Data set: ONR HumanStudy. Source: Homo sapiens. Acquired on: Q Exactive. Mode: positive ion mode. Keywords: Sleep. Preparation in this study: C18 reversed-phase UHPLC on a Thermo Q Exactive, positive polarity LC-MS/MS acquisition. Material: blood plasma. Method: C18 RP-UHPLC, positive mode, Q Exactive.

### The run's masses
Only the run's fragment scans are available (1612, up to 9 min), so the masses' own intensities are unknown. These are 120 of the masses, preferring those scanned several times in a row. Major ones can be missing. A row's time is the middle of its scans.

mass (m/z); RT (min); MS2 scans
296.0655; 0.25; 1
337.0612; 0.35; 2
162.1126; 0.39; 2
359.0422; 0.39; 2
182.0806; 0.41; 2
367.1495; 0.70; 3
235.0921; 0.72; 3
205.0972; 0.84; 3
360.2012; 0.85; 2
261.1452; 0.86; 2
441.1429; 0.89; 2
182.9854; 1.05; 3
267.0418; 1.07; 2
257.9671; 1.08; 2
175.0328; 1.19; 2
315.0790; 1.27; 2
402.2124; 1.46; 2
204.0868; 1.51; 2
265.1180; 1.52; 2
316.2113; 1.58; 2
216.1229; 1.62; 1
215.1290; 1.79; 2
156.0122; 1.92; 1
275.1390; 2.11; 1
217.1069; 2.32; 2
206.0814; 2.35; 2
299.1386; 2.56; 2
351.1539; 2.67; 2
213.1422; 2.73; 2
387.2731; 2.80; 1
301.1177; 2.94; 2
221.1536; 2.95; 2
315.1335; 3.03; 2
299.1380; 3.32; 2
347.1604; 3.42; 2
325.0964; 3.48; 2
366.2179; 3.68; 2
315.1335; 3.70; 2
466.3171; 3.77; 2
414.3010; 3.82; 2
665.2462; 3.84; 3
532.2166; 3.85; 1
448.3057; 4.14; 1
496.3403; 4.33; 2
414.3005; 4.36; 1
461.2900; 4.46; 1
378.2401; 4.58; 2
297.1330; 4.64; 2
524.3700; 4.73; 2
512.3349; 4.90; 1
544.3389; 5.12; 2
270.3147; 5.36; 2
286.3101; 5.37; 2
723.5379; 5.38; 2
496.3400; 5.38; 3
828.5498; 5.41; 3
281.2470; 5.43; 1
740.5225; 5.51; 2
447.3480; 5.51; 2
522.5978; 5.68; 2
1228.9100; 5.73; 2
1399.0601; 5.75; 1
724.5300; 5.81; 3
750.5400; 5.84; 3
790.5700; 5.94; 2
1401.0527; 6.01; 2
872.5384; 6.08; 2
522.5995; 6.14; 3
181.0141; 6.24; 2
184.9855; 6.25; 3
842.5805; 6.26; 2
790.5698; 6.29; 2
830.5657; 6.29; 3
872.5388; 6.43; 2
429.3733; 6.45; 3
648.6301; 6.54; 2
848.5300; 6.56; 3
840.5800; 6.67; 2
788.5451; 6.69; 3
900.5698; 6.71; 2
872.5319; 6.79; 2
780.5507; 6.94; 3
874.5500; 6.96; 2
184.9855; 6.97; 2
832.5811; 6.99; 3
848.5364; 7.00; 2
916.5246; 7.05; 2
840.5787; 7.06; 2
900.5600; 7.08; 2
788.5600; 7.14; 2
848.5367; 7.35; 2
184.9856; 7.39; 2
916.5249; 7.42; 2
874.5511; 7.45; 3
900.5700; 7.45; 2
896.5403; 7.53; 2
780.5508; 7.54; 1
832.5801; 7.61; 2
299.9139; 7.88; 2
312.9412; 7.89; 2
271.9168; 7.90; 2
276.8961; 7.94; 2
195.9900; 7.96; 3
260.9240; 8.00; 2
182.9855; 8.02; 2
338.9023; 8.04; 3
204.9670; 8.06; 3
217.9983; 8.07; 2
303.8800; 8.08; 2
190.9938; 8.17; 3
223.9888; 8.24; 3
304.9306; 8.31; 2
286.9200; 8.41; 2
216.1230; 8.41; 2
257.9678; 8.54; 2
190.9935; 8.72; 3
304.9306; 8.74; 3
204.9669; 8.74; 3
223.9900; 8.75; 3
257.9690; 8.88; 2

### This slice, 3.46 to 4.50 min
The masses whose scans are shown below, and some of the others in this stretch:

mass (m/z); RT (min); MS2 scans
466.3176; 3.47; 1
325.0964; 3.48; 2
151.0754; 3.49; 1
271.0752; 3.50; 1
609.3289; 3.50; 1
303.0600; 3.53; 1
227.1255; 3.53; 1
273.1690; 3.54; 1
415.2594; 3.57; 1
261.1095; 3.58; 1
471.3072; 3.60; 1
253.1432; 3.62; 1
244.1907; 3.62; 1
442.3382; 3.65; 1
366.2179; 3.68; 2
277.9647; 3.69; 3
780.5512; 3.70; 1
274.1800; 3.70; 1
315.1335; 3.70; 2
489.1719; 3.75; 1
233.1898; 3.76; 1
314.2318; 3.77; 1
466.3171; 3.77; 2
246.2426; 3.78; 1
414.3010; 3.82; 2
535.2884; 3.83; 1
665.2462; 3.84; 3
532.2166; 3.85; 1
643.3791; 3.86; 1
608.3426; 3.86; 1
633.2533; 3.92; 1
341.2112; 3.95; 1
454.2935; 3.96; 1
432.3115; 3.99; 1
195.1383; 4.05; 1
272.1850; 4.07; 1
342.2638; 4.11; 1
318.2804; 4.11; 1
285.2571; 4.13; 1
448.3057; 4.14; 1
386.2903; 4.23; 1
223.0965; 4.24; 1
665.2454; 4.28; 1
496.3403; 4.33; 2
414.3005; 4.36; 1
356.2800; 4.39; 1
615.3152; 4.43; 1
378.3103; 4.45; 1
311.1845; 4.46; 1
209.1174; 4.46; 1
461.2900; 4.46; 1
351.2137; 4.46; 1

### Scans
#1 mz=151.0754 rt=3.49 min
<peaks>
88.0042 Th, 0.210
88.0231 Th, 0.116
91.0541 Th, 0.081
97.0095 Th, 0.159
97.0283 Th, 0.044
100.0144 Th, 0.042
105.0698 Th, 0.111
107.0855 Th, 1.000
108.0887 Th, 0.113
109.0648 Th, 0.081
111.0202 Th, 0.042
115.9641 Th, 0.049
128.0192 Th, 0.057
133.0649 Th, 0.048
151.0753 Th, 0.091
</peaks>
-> Ion C9H11O2+, likely [M+H]+ of C9H10O2; structure open. Confidence 0.97. Class: Benzene and substituted derivatives.
Fragment ions:
- 91.0541: C7H7+ loss of C2H4O2
- 97.0283: C5H5O2+ loss of C4H6
- 105.0698: C8H9+ loss of CH2O2
- 107.0855: C8H11+ loss of CO2
- 109.0648: C7H9O+ loss of C2H2O
- 133.0649: C9H9O+ loss of H2O
- 151.0753: C9H11O2+ precursor
Ranked candidates for C9H10O2 [M+H]+:
- 3,4-Dimethylbenzoic acid, Cc1ccc(C(=O)O)cc1C (0.21)
- 2,3-dimethylbenzoic acid, Cc1cccc(C(=O)O)c1C (0.08)
- 3,5-dimethylbenzoic acid, Cc1cc(C)cc(C(=O)O)c1 (0.08)
- 2,4-dimethylbenzoic acid, Cc1ccc(C(=O)O)c(C)c1 (0.05)
- none of these (0.58)

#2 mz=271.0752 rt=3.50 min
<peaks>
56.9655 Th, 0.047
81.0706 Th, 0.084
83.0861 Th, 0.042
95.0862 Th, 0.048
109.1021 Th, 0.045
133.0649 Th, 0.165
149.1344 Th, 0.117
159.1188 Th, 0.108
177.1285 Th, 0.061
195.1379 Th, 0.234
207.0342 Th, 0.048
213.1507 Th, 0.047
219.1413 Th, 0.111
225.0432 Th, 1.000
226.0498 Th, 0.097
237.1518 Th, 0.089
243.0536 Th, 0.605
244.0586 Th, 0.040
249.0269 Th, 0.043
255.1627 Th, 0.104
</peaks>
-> Reads as siloxane background ion. This scan alone may not settle the call. Confidence 0.93.

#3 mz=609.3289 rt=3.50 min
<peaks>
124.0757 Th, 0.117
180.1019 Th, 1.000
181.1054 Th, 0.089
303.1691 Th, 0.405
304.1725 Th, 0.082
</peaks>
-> Ion C33H45N4O7+, likely [M+H]+ of C33H44N4O7; structure open. Confidence 0.87. Class: Tetrapyrroles and derivatives.
Fragment ions:
- 124.0757: C7H10NO+
- 180.1019: C10H14NO2+
- 303.1691: C17H23N2O3+

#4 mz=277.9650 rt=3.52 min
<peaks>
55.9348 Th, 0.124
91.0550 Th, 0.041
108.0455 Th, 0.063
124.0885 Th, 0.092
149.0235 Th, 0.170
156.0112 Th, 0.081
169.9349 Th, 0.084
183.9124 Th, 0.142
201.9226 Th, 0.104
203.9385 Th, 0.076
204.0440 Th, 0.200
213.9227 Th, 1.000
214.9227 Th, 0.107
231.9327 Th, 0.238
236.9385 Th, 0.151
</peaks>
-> Reads as inorganic or metal-containing ion. Confidence 0.80.

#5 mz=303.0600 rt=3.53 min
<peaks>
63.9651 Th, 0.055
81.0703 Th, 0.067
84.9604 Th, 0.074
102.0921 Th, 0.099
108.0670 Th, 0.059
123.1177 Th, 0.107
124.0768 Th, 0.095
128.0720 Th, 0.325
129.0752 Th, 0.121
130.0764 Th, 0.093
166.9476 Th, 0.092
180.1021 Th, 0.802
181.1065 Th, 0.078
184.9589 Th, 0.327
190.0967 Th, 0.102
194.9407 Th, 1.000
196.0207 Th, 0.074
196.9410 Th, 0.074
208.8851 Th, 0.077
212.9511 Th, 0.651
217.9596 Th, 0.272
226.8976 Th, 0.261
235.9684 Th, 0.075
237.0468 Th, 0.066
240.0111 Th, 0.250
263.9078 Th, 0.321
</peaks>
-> Reads as inorganic or metal-containing ion. This scan alone may not settle the call. Confidence 0.62.

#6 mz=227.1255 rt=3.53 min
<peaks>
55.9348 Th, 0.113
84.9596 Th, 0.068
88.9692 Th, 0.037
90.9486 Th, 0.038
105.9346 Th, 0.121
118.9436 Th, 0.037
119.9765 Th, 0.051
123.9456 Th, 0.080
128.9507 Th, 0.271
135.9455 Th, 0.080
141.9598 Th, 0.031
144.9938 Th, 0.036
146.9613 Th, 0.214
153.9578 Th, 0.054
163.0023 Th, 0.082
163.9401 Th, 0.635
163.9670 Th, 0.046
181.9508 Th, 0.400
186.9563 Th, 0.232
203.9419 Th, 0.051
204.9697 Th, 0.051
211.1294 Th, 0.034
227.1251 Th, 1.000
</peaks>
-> Reads as inorganic or metal-containing ion. Confidence 0.80.

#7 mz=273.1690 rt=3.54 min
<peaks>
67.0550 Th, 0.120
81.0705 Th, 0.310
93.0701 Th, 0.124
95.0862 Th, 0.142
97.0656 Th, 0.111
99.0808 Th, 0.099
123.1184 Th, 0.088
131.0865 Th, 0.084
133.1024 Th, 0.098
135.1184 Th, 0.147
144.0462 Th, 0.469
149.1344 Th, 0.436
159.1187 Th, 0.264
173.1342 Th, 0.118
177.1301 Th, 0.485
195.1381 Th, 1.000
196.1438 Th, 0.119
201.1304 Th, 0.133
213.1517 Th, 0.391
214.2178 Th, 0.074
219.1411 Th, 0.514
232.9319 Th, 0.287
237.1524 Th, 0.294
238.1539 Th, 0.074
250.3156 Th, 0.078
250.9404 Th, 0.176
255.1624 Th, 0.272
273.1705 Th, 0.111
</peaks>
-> Best ion formula, uncertain: C14H25O5+. This ion alone may not settle the call. Some main peaks are unassigned, so the spectrum may be mixed.

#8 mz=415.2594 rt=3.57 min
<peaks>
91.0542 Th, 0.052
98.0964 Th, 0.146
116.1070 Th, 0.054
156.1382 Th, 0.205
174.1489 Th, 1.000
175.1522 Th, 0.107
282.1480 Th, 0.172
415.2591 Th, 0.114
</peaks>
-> Small ions: 98.0964 C6H12N+, 91.0542 C7H7+. Formula candidates: C24H35N2O4+, score 0.35. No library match.

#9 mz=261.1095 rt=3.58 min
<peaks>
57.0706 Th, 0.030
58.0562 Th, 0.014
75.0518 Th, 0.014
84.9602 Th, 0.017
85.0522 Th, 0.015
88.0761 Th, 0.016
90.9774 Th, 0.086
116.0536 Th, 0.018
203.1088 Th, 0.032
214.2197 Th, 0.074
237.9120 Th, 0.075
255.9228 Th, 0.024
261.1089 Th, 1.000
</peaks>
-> Reads as inorganic or metal-containing ion. This scan alone may not settle the call. Confidence 0.78.

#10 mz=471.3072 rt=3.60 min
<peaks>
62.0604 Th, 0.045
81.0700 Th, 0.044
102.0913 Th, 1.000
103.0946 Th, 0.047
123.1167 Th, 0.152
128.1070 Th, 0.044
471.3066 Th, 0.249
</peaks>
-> Best ion formula, uncertain: C24H43N2O7+. Confidence 0.80.
Fragment ions:
- 62.0604: C2H8NO+
- 81.0700: C6H9+
- 102.0913: C5H12NO+
- 123.1167: C9H15+
- 128.1070: C7H14NO+
- 471.3066: C24H43N2O7+ precursor

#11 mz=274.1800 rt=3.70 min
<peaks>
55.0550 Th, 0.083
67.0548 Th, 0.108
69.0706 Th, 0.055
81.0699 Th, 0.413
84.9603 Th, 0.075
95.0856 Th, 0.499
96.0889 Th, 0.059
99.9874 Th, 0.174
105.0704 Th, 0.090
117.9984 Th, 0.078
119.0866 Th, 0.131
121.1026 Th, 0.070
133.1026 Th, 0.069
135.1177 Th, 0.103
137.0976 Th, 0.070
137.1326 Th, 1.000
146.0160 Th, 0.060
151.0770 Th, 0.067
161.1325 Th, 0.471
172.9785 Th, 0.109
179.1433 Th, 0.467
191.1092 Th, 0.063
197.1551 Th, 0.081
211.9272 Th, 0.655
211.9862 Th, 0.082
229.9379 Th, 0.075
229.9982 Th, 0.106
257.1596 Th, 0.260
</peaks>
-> Best ion formula, uncertain: C17H24NO2+. Confidence 0.73.
Fragment ions:
- 55.0550: C4H7+
- 67.0548: C5H7+
- 69.0706: C5H9+
- 81.0699: C6H9+
- 95.0856: C7H11+
- 105.0704: C8H9+
- 135.1177: C10H15+
- 137.1326: C10H17+
- 161.1325: C12H17+
- 179.1433: C12H19O+ loss of C5H5NO

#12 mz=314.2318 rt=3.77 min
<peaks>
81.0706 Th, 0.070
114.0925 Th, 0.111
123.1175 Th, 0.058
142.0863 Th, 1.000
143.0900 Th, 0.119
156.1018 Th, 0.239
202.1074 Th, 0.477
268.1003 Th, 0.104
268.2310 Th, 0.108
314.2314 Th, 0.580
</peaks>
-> Ion formula C17H32NO4+; adduct and structure open. Confidence 0.98. Class: Carboxylic acids and derivatives.
Fragment ions:
- 81.0706: C6H9+
- 123.1175: C9H15+
- 142.0863: C7H12NO2+
- 156.1018: C8H14NO2+
- 202.1074: C9H16NO4+
- 314.2314: C17H32NO4+ precursor

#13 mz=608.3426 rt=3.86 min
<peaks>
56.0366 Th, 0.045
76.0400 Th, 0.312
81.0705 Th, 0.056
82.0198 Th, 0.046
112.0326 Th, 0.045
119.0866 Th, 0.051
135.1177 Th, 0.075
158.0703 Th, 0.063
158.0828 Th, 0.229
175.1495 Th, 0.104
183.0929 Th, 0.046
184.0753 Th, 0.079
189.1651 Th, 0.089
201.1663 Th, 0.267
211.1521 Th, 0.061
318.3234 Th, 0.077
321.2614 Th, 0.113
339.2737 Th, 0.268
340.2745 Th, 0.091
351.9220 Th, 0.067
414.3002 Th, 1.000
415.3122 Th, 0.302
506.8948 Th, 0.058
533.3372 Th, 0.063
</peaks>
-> Ion formula C32H50NO10+; adduct and structure open. This ion alone may not settle the call. Confidence 0.93.
Fragment ions:
- 76.0400: C2H6NO2+
- 81.0705: C6H9+
- 135.1177: C10H15+
- 184.0753: C12H10NO+
- 414.3002: C26H40NO3+

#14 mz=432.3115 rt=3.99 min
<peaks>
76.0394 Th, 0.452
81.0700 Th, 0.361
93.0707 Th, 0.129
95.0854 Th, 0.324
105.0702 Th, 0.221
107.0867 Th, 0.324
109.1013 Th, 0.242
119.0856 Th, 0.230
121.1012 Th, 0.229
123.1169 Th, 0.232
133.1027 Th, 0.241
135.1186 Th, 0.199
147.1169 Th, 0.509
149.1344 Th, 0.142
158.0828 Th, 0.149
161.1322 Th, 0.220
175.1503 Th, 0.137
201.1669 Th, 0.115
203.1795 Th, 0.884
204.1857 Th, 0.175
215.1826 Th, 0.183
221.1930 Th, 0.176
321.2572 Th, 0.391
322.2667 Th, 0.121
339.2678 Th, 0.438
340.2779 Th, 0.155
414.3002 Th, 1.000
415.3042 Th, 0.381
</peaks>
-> Ion formula C26H42NO4+; adduct and structure open. Confidence 1.00. Class: Steroids and steroid derivatives.
Fragment ions:
- 76.0394: C2H6NO2+
- 81.0700: C6H9+
- 93.0707: C7H9+
- 95.0854: C7H11+
- 105.0702: C8H9+
- 109.1013: C8H13+
- 119.0856: C9H11+
- 121.1012: C9H13+
- 123.1169: C9H15+
- 147.1169: C11H15+
- 161.1322: C12H17+
- 203.1795: C15H23+
- 321.2572: C24H33+
- 322.2667: C24H34+•
- 339.2678: C24H35O+ loss of C2H7NO3
- 340.2779: C24H36O+•
- 414.3002: C26H40NO3+ loss of H2O

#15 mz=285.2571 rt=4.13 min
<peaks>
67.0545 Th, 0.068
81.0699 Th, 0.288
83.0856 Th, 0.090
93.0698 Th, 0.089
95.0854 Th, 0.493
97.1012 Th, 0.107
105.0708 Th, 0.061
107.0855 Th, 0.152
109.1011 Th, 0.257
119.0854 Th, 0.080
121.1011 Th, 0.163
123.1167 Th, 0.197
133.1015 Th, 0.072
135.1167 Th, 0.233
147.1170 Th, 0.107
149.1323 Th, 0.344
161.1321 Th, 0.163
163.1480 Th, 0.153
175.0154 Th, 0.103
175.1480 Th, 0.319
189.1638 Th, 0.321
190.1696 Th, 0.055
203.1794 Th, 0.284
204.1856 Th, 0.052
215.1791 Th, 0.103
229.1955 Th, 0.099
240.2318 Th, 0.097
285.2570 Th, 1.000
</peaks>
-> Ion formula C21H33+; adduct and structure open. Confidence 1.00. Class: Steroids and steroid derivatives.
Fragment ions:
- 67.0545: C5H7+
- 81.0699: C6H9+
- 83.0856: C6H11+
- 93.0698: C7H9+
- 95.0854: C7H11+
- 97.1012: C7H13+
- 105.0708: C8H9+
- 107.0855: C8H11+
- 109.1011: C8H13+
- 119.0854: C9H11+
- 121.1011: C9H13+
- 123.1167: C9H15+
- 133.1015: C10H13+
- 135.1167: C10H15+
- 147.1170: C11H15+
- 149.1323: C11H17+
- 161.1321: C12H17+
- 163.1480: C12H19+
- 175.1480: C13H19+
- 189.1638: C14H21+ loss of C7H12
- 203.1794: C15H23+ loss of C6H10
- 215.1791: C16H23+ loss of C5H10
- 229.1955: C17H25+ loss of C4H8
- 285.2570: C21H33+ precursor
Ranked candidates:
- pregnanediol, CC(O)C1CCC2C3CCC4CC(O)CCC4(C)C3CCC12C as [M+H-2H2O]+ (0.46)
- 5alpha-pregnene-3beta-ol, C=CC1CCC2C3CCC4CC(O)CCC4(C)C3CCC12C as [M+H-H2O]+ (0.04)
- none of these (0.50)

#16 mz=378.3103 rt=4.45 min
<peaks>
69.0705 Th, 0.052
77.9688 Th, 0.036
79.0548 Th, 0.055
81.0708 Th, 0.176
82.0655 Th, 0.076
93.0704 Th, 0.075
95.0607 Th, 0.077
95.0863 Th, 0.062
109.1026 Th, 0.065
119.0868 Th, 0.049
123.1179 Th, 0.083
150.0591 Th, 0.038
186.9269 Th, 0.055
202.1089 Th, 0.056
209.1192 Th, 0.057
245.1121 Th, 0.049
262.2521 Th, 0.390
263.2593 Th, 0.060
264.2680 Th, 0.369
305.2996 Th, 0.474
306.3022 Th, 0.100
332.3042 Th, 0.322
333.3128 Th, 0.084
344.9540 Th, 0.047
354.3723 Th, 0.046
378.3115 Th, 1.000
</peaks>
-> Neutral losses: CH2O2 to 332.3042. Small ions: 95.0863 C7H11+, 95.0607 C5H7N2+, 93.0704 C7H9+, 82.0655 C5H8N+, 81.0708 C6H9+, 79.0548 C6H7+, 69.0705 C5H9+. No confident formula. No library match.

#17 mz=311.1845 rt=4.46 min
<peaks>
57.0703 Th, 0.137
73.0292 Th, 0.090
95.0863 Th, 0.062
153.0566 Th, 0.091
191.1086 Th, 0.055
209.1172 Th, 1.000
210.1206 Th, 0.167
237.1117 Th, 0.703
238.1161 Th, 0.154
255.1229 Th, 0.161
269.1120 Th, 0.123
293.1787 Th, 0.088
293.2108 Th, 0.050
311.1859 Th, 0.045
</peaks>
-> Ion C17H27O5+, likely [M+H]+ of C17H26O5; structure open. Confidence 0.85.
Fragment ions:
- 57.0703: C4H9+
- 73.0292: C3H5O2+
- 95.0863: C7H11+
- 209.1172: C12H17O3+
- 237.1117: C13H17O4+ loss of C4H10O
- 255.1229: C13H19O5+ loss of C4H8
- 311.1859: C17H27O5+ precursor

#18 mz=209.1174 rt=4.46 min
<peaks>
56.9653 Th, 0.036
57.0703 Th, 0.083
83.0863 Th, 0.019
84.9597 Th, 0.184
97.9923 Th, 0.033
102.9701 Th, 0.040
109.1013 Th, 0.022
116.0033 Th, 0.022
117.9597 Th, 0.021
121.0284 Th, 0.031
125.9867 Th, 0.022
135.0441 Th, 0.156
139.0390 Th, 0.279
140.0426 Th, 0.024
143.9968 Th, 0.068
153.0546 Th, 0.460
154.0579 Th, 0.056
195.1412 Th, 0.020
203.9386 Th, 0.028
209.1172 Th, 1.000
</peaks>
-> Best ion formula, uncertain: C12H17O3+. Possibly formed in the source. Confidence 0.84.
Fragment ions:
- 57.0703: C4H9+
- 83.0863: C6H11+
- 109.1013: C8H13+
- 121.0284: C7H5O2+ loss of C5H12O
- 135.0441: C8H7O2+ loss of C4H10O
- 139.0390: C7H7O3+ loss of C5H10
- 153.0546: C8H9O3+ loss of C4H8
- 209.1172: C12H17O3+ precursor

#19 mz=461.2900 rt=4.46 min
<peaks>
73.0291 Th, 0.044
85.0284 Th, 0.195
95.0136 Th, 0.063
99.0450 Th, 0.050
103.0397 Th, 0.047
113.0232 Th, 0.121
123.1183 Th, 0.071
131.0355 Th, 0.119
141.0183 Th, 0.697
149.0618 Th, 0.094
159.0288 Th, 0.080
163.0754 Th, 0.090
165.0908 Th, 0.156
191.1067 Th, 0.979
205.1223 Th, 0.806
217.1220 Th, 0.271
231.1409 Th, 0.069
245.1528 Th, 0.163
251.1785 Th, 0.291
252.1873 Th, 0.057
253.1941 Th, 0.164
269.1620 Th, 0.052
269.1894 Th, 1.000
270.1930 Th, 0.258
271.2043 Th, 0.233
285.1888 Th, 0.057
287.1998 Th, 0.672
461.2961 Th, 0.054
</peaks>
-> Ion C27H41O6+, likely [M+H]+ of C27H40O6; structure open. This scan alone may not settle the call. Confidence 0.77.
Fragment ions:
- 73.0291: C3H5O2+
- 85.0284: C4H5O2+
- 95.0136: C5H3O2+
- 99.0450: C5H7O2+
- 103.0397: C4H7O3+
- 113.0232: C5H5O3+
- 141.0183: C6H5O4+
- 159.0288: C6H7O5+
- 163.0754: C10H11O2+
- 165.0908: C10H13O2+
- 191.1067: C12H15O2+
- 205.1223: C13H17O2+
- 217.1220: C14H17O2+
- 245.1528: C16H21O2+
- 251.1785: C19H23+
- 253.1941: C19H25+
- 269.1894: C19H25O+
- 271.2043: C19H27O+
- 287.1998: C19H27O2+

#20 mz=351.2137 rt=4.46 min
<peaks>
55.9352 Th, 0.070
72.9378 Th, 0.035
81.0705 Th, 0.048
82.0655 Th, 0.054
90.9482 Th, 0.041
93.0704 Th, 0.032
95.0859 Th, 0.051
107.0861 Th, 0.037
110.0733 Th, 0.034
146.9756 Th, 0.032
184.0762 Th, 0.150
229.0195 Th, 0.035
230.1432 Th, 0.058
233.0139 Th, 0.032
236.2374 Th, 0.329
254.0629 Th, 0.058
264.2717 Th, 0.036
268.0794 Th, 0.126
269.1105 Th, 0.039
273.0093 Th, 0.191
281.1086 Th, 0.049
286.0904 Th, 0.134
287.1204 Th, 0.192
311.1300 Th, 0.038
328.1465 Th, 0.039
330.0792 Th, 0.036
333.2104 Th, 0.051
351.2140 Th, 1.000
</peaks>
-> Small ions: 107.0861 C8H11+, 95.0859 C7H11+, 93.0704 C7H9+, 82.0655 C5H8N+, 81.0705 C6H9+. No confident formula. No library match.

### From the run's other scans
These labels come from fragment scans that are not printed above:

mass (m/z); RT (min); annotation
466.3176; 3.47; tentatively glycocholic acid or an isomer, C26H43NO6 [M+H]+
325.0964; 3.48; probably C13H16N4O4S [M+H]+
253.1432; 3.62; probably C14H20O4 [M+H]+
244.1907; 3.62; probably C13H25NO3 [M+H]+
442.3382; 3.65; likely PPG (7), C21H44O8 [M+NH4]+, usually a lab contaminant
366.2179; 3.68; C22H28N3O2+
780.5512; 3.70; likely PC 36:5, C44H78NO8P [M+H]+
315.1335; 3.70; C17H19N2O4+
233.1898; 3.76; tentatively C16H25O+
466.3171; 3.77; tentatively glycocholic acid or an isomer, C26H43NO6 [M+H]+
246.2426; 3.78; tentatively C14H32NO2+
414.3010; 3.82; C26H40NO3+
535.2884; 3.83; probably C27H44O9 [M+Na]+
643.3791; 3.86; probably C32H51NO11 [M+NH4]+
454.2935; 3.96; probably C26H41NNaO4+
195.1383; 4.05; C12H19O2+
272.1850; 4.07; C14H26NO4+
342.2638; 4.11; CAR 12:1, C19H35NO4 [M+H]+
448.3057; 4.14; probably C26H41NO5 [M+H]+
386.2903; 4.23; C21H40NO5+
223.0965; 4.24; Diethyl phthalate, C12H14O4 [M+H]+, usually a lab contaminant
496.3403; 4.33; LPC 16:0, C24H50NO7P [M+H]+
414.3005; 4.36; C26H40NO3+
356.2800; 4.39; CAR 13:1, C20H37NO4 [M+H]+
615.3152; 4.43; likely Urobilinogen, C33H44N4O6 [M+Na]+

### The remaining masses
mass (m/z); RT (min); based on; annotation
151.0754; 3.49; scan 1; probably C9H10O2 [M+H]+
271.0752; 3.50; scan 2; probably a siloxane background ion
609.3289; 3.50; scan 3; probably C33H44N4O7 [M+H]+
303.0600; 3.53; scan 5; probably an inorganic or metal-containing ion
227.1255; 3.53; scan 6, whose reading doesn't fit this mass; unlabelled
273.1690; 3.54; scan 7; tentatively C14H25O5+ (the spectrum may be mixed)
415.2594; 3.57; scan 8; unlabelled
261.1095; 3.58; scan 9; probably an inorganic or metal-containing ion
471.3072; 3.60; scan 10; tentatively C24H43N2O7+
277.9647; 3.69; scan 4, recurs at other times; probably an inorganic or metal-containing ion (perhaps background, or a peak's tail)
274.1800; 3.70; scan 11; tentatively C17H24NO2+
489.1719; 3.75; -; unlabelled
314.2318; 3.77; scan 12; C17H32NO4+
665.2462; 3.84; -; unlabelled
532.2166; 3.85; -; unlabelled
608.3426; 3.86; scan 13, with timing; probably [M+H-H2O]+ of the molecule that gives 643.3791 (C32H51NO11)
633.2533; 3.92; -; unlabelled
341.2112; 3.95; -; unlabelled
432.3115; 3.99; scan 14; C26H42NO4+
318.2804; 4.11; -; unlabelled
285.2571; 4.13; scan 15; C21H33+
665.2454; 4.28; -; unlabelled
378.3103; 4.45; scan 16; unlabelled
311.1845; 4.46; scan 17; probably C17H26O5 [M+H]+
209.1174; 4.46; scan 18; tentatively C12H17O3+
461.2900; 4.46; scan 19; probably C27H40O6 [M+H]+
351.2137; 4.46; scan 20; unlabelled

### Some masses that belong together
- At 3.86 min, 2 masses probably come from one molecule, C32H51NO11: 643.3791 [M+NH4]+ and 608.3426 [M+H-H2O]+.